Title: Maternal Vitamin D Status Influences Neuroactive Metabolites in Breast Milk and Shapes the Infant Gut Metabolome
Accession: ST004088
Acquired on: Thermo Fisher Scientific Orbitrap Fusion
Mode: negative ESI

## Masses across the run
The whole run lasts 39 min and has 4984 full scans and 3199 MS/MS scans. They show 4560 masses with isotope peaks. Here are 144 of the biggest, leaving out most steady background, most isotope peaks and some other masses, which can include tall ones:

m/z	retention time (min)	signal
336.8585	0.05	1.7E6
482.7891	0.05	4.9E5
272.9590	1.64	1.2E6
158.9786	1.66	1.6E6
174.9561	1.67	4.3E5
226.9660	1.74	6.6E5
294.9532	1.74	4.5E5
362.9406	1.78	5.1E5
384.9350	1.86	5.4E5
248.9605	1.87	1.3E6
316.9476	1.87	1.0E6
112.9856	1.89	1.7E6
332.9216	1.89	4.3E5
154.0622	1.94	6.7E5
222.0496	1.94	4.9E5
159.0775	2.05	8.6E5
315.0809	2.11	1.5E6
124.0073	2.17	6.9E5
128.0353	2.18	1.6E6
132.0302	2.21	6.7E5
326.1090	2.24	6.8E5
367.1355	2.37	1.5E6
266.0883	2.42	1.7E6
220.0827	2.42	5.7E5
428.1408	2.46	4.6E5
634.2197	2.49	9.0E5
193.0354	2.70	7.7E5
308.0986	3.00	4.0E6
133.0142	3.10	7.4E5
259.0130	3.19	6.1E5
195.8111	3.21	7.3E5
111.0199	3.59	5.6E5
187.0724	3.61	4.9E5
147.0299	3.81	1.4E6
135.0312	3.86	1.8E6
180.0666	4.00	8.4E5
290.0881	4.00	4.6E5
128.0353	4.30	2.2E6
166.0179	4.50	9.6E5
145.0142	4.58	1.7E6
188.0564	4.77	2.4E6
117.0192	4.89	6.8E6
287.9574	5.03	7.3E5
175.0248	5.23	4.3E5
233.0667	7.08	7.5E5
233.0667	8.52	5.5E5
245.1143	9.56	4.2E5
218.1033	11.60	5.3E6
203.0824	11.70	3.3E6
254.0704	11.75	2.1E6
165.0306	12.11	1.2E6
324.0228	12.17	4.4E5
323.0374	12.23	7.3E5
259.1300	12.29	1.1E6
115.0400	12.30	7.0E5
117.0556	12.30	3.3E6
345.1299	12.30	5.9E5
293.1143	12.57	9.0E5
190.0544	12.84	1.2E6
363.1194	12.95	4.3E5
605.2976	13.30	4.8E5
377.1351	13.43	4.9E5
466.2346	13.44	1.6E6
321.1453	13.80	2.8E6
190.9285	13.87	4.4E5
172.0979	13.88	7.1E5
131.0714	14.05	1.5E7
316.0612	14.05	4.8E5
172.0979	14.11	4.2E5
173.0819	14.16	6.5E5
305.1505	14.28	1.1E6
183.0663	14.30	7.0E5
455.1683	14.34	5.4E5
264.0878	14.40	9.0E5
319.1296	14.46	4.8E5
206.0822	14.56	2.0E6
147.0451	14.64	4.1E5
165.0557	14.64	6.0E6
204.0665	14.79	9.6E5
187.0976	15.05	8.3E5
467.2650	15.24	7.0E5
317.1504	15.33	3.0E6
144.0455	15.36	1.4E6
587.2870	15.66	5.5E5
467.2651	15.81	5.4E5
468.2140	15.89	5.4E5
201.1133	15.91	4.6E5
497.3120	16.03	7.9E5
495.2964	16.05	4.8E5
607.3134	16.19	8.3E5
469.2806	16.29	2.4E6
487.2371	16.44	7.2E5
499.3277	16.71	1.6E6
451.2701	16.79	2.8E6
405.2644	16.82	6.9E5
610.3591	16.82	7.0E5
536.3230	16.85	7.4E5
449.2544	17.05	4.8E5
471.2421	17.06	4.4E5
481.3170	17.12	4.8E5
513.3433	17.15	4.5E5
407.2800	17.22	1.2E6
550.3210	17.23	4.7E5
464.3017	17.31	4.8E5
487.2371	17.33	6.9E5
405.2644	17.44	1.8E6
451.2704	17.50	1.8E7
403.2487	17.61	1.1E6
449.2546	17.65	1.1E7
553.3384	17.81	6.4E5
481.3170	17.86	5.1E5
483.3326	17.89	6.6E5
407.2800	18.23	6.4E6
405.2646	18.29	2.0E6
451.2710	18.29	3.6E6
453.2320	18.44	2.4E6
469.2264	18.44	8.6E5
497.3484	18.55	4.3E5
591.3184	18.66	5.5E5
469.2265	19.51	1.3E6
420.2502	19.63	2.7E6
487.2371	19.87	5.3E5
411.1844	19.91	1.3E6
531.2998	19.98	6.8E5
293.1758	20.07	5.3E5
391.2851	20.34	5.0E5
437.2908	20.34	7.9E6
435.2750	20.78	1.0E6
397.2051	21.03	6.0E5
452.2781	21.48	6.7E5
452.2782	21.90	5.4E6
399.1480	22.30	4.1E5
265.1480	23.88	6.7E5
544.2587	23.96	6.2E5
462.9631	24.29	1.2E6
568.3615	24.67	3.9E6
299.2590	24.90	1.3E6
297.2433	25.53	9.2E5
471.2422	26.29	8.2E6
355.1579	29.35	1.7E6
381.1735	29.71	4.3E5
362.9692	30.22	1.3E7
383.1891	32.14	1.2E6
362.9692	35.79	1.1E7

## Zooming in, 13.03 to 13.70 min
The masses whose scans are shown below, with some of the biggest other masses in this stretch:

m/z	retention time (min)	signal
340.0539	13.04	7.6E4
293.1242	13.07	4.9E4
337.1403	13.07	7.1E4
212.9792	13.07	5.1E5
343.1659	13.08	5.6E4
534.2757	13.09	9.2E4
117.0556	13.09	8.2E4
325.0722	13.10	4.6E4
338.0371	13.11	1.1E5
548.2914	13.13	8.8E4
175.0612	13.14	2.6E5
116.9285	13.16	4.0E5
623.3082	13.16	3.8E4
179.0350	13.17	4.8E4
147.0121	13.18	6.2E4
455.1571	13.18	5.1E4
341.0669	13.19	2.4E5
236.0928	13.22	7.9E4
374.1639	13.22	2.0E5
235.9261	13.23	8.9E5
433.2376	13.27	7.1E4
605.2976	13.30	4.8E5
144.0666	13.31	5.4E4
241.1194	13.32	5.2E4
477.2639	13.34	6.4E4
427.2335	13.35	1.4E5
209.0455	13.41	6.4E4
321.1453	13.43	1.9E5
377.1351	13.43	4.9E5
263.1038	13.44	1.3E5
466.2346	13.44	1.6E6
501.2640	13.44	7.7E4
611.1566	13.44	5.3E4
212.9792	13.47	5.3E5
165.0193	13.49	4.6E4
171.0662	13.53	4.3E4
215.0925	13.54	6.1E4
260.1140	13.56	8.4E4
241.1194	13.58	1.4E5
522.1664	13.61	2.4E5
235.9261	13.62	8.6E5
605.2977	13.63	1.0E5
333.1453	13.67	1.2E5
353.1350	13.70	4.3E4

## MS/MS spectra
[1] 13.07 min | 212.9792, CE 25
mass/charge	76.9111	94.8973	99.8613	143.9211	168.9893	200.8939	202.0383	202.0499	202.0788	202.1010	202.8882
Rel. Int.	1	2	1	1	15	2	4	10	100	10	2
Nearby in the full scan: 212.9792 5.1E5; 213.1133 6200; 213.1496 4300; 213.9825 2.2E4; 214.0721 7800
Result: The ion is C4F7O2-. Some main peaks are unassigned, so the spectrum may be mixed.

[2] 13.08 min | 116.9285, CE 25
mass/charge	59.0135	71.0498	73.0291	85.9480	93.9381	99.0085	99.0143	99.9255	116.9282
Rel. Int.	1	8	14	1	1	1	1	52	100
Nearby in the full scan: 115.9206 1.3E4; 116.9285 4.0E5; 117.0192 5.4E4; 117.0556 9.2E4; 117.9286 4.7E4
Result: Unknown.

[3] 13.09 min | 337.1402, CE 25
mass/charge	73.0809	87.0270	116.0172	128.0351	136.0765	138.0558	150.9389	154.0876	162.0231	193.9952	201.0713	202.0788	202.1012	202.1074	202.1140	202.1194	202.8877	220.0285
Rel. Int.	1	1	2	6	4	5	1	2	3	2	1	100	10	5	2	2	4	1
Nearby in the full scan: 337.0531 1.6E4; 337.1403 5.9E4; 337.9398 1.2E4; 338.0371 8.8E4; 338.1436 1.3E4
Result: Unassigned.

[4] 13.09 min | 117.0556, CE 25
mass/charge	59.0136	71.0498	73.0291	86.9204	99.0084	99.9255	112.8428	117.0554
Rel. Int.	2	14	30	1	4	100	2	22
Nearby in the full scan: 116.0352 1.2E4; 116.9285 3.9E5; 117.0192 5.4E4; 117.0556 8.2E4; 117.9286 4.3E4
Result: Ion formula probably C5H9O3-. This spectrum alone may not be enough to confirm it. The spectrum may be mixed.

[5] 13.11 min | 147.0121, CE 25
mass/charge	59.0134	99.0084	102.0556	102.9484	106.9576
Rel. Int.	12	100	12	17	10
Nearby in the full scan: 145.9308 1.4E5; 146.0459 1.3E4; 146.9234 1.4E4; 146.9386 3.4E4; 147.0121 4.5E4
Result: [M-H]- of C5H8O3S; a weak lead is 2-Oxo-4-methylthiobutanoic acid, CSCCC(=O)C(=O)O or something close to it. Estimated probability 0.52. The spectrum may be mixed.
Assigned peaks: 99.0084: C4H3O3- (CH4S lost) | 59.0134: C2H3O2- (C3H4OS lost)
Structure candidates for C5H8O3S [M-H]-, most likely first: 2-Oxo-4-methylthiobutanoic acid, CSCCC(=O)C(=O)O (48%) | (4-methylsulfanyl-2-oxobutylidene)-oxidooxidanium, CSCCC(=O)C=[O+][O-] (3%) | none of these (49%)

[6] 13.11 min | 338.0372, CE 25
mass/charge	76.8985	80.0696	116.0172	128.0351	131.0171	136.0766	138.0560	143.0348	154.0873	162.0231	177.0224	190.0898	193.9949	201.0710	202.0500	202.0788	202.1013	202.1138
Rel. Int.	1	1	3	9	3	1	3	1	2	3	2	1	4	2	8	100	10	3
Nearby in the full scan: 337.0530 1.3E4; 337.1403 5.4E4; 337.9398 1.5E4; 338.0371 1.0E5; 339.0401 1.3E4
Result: Candidate ion formulas, none certain: C13H13N3O4PS- 0.15.

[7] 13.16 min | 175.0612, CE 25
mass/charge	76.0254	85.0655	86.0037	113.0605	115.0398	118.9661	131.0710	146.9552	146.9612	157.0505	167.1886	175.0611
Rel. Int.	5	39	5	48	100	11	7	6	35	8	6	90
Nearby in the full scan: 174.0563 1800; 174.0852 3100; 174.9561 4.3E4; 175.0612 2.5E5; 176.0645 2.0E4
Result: Putatively 2-Isopropylmalic acid (C7H12O5, [M-H]-): CC(C)C(O)(CC(=O)O)C(=O)O.
Assigned peaks: 175.0611: precursor | 157.0505: C7H9O4- (H2O lost) | 131.0710: C6H11O3- (CO2 lost) | 115.0398: C5H7O3- from *C(O)(C(=O)O)C(C)C | 113.0605: C6H9O2- (CH2O3 lost) | 85.0655: C5H9O- (C2H2O4 lost)

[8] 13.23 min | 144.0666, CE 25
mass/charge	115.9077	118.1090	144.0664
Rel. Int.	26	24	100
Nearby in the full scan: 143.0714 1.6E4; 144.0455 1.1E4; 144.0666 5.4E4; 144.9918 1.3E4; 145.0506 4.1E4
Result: The ion is C6H10NO3-. A better scan would help confirm this.

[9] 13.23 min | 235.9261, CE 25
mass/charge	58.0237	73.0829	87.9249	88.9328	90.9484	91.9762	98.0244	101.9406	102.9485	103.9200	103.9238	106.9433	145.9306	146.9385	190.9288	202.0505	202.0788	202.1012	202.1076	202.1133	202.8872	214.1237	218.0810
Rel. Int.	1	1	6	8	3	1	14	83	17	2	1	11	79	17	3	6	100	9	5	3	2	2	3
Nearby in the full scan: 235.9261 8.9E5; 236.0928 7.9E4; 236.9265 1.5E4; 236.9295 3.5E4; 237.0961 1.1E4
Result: Likely inorganic or metal-containing ion. Estimated probability 0.80.

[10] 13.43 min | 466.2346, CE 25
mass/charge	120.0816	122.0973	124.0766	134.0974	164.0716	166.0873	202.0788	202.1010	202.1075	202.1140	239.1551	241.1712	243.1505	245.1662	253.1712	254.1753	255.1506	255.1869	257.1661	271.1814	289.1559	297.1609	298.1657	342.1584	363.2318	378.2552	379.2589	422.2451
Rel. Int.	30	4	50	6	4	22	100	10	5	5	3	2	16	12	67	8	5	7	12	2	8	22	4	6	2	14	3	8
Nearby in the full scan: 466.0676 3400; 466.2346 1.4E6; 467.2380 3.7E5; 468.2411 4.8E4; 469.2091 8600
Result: Likely formula C26H33N3O5 ([M-H]-, ion C26H32N3O5-). Estimated probability 0.95.
Assigned peaks: 422.2451: C25H32N3O3- (CO2 lost) | 378.2552: C24H32N3O- (C2O4 lost) | 297.1609: C18H21N2O2- | 289.1559: C16H21N2O3- | 257.1661: C16H21N2O- | 255.1869: C17H23N2- | 255.1506: C16H19N2O- | 253.1712: C17H21N2- | 245.1662: C15H21N2O- | 243.1505: C15H19N2O- | 166.0873: C9H12NO2- | 164.0716: C9H10NO2- | 134.0974: C9H12N- | 124.0766: C7H10NO- | 120.0816: C8H10N-

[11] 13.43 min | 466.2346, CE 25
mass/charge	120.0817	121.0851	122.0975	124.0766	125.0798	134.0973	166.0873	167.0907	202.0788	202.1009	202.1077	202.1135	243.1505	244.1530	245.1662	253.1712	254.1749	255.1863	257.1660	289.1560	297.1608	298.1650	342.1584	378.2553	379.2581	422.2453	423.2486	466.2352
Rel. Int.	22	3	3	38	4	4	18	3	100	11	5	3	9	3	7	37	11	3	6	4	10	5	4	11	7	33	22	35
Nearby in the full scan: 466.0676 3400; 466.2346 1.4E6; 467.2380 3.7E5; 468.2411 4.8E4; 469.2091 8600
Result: Likely formula C26H33N3O5 ([M-H]-, ion C26H32N3O5-). Estimated probability 0.95.
Assigned peaks: 466.2352: precursor | 378.2553: C24H32N3O- (C2O4 lost) | 297.1608: C18H21N2O2- | 289.1560: C16H21N2O3- | 257.1660: C16H21N2O- | 253.1712: C17H21N2- | 245.1662: C15H21N2O- | 243.1505: C15H19N2O- | 166.0873: C9H12NO2- | 124.0766: C7H10NO- | 120.0817: C8H10N-

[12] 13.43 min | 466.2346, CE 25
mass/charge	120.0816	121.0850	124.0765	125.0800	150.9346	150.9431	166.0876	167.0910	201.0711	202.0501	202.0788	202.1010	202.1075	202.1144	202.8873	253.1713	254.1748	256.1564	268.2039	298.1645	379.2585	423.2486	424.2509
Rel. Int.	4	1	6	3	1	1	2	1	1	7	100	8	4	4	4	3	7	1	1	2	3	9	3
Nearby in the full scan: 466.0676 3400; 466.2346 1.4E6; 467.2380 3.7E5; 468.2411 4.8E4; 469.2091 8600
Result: Likely formula C26H33N3O5 ([M-H]-, ion C26H32N3O5-). A better scan would help confirm this. Estimated probability 0.88.
Assigned peaks: 254.1748: C14H24NO3- | 202.0501: C11H8NO3- | 124.0765: C7H10NO-

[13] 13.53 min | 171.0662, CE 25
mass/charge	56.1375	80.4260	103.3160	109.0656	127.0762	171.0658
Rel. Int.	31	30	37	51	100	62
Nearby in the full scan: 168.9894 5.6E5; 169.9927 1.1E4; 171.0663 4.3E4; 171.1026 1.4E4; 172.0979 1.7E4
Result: Likely formula C8H12O4 ([M-H]-, ion C8H11O4-). Estimated probability 0.92.
Assigned peaks: 171.0658: precursor | 127.0762: C7H11O2- (CO2 lost) | 109.0656: C7H9O- (CH2O3 lost)

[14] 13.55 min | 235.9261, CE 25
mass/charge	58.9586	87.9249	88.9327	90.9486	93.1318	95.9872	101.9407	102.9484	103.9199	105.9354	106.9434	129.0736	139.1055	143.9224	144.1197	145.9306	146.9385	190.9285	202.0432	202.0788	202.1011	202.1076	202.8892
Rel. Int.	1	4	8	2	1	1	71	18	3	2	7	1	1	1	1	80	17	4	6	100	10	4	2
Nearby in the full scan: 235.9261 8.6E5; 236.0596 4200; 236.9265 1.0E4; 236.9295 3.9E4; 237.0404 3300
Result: Likely inorganic or metal-containing ion. Estimated probability 0.80.

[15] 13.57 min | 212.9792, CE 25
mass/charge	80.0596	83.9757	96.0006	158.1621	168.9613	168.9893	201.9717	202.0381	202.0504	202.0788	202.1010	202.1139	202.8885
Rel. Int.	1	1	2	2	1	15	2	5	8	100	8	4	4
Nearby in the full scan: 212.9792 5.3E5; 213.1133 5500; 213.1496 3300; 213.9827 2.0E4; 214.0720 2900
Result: The ion is C4F7O2-. Some main peaks are unassigned, so the spectrum may be mixed.

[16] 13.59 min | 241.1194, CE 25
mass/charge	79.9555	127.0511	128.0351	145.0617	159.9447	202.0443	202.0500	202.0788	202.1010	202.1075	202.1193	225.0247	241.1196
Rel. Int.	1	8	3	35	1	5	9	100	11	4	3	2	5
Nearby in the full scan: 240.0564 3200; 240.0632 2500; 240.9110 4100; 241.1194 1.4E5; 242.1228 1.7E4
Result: No annotation.

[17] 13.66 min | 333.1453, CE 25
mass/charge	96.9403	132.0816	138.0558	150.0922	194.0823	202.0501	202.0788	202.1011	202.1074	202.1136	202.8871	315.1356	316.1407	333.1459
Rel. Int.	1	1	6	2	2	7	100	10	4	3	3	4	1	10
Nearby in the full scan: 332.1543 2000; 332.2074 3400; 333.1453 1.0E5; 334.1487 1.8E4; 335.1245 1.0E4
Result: Level 4: C17H22N2O5 | [M-H]-.
Assigned peaks: 333.1459: precursor | 202.0501: C11H8NO3- | 138.0558: C7H8NO2-

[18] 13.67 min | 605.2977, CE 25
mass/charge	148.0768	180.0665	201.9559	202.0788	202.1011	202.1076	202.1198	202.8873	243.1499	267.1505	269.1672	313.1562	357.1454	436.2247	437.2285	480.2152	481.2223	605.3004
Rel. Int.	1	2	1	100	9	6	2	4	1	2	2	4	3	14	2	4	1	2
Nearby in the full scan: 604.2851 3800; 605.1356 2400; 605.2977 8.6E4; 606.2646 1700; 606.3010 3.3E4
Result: Unassigned.

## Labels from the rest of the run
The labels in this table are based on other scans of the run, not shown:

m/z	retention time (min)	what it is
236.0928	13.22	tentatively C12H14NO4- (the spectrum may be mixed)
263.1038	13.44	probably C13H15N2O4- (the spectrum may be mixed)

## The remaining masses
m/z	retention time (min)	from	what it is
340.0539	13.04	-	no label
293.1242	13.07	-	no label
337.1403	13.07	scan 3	no label
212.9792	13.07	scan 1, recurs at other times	probably C4F7O2- (the spectrum may be mixed) (perhaps background, or a peak's tail)
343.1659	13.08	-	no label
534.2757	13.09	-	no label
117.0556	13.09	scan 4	tentatively C5H9O3- (the spectrum may be mixed)
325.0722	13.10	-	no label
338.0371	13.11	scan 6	no label
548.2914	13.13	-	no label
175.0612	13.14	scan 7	putatively 2-Isopropylmalic acid, C7H12O5 [M-H]-
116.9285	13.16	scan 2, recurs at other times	no label (perhaps background, or a peak's tail)
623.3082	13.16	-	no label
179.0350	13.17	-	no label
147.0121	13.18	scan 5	tentatively 2-Oxo-4-methylthiobutanoic acid or an isomer, C5H8O3S [M-H]- (the spectrum may be mixed)
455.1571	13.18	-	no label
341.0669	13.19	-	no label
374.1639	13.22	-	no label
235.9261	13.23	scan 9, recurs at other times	probably an inorganic or metal-containing ion (perhaps background, or a peak's tail)
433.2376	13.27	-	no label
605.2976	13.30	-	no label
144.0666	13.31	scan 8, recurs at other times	probably C6H10NO3- (perhaps background, or a peak's tail)
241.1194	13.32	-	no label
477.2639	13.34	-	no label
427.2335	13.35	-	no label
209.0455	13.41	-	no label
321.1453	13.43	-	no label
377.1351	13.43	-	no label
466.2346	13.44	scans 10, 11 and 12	probably C26H33N3O5 [M-H]-
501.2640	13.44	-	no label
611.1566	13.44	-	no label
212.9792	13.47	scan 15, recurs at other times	probably C4F7O2- (the spectrum may be mixed) (perhaps background, or a peak's tail)
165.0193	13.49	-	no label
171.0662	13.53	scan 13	probably C8H12O4 [M-H]-
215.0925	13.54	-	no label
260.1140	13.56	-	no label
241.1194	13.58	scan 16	no label
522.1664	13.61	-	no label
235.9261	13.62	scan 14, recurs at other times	probably an inorganic or metal-containing ion (perhaps background, or a peak's tail)
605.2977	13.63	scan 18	no label
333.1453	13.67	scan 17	probably C17H22N2O5 [M-H]-
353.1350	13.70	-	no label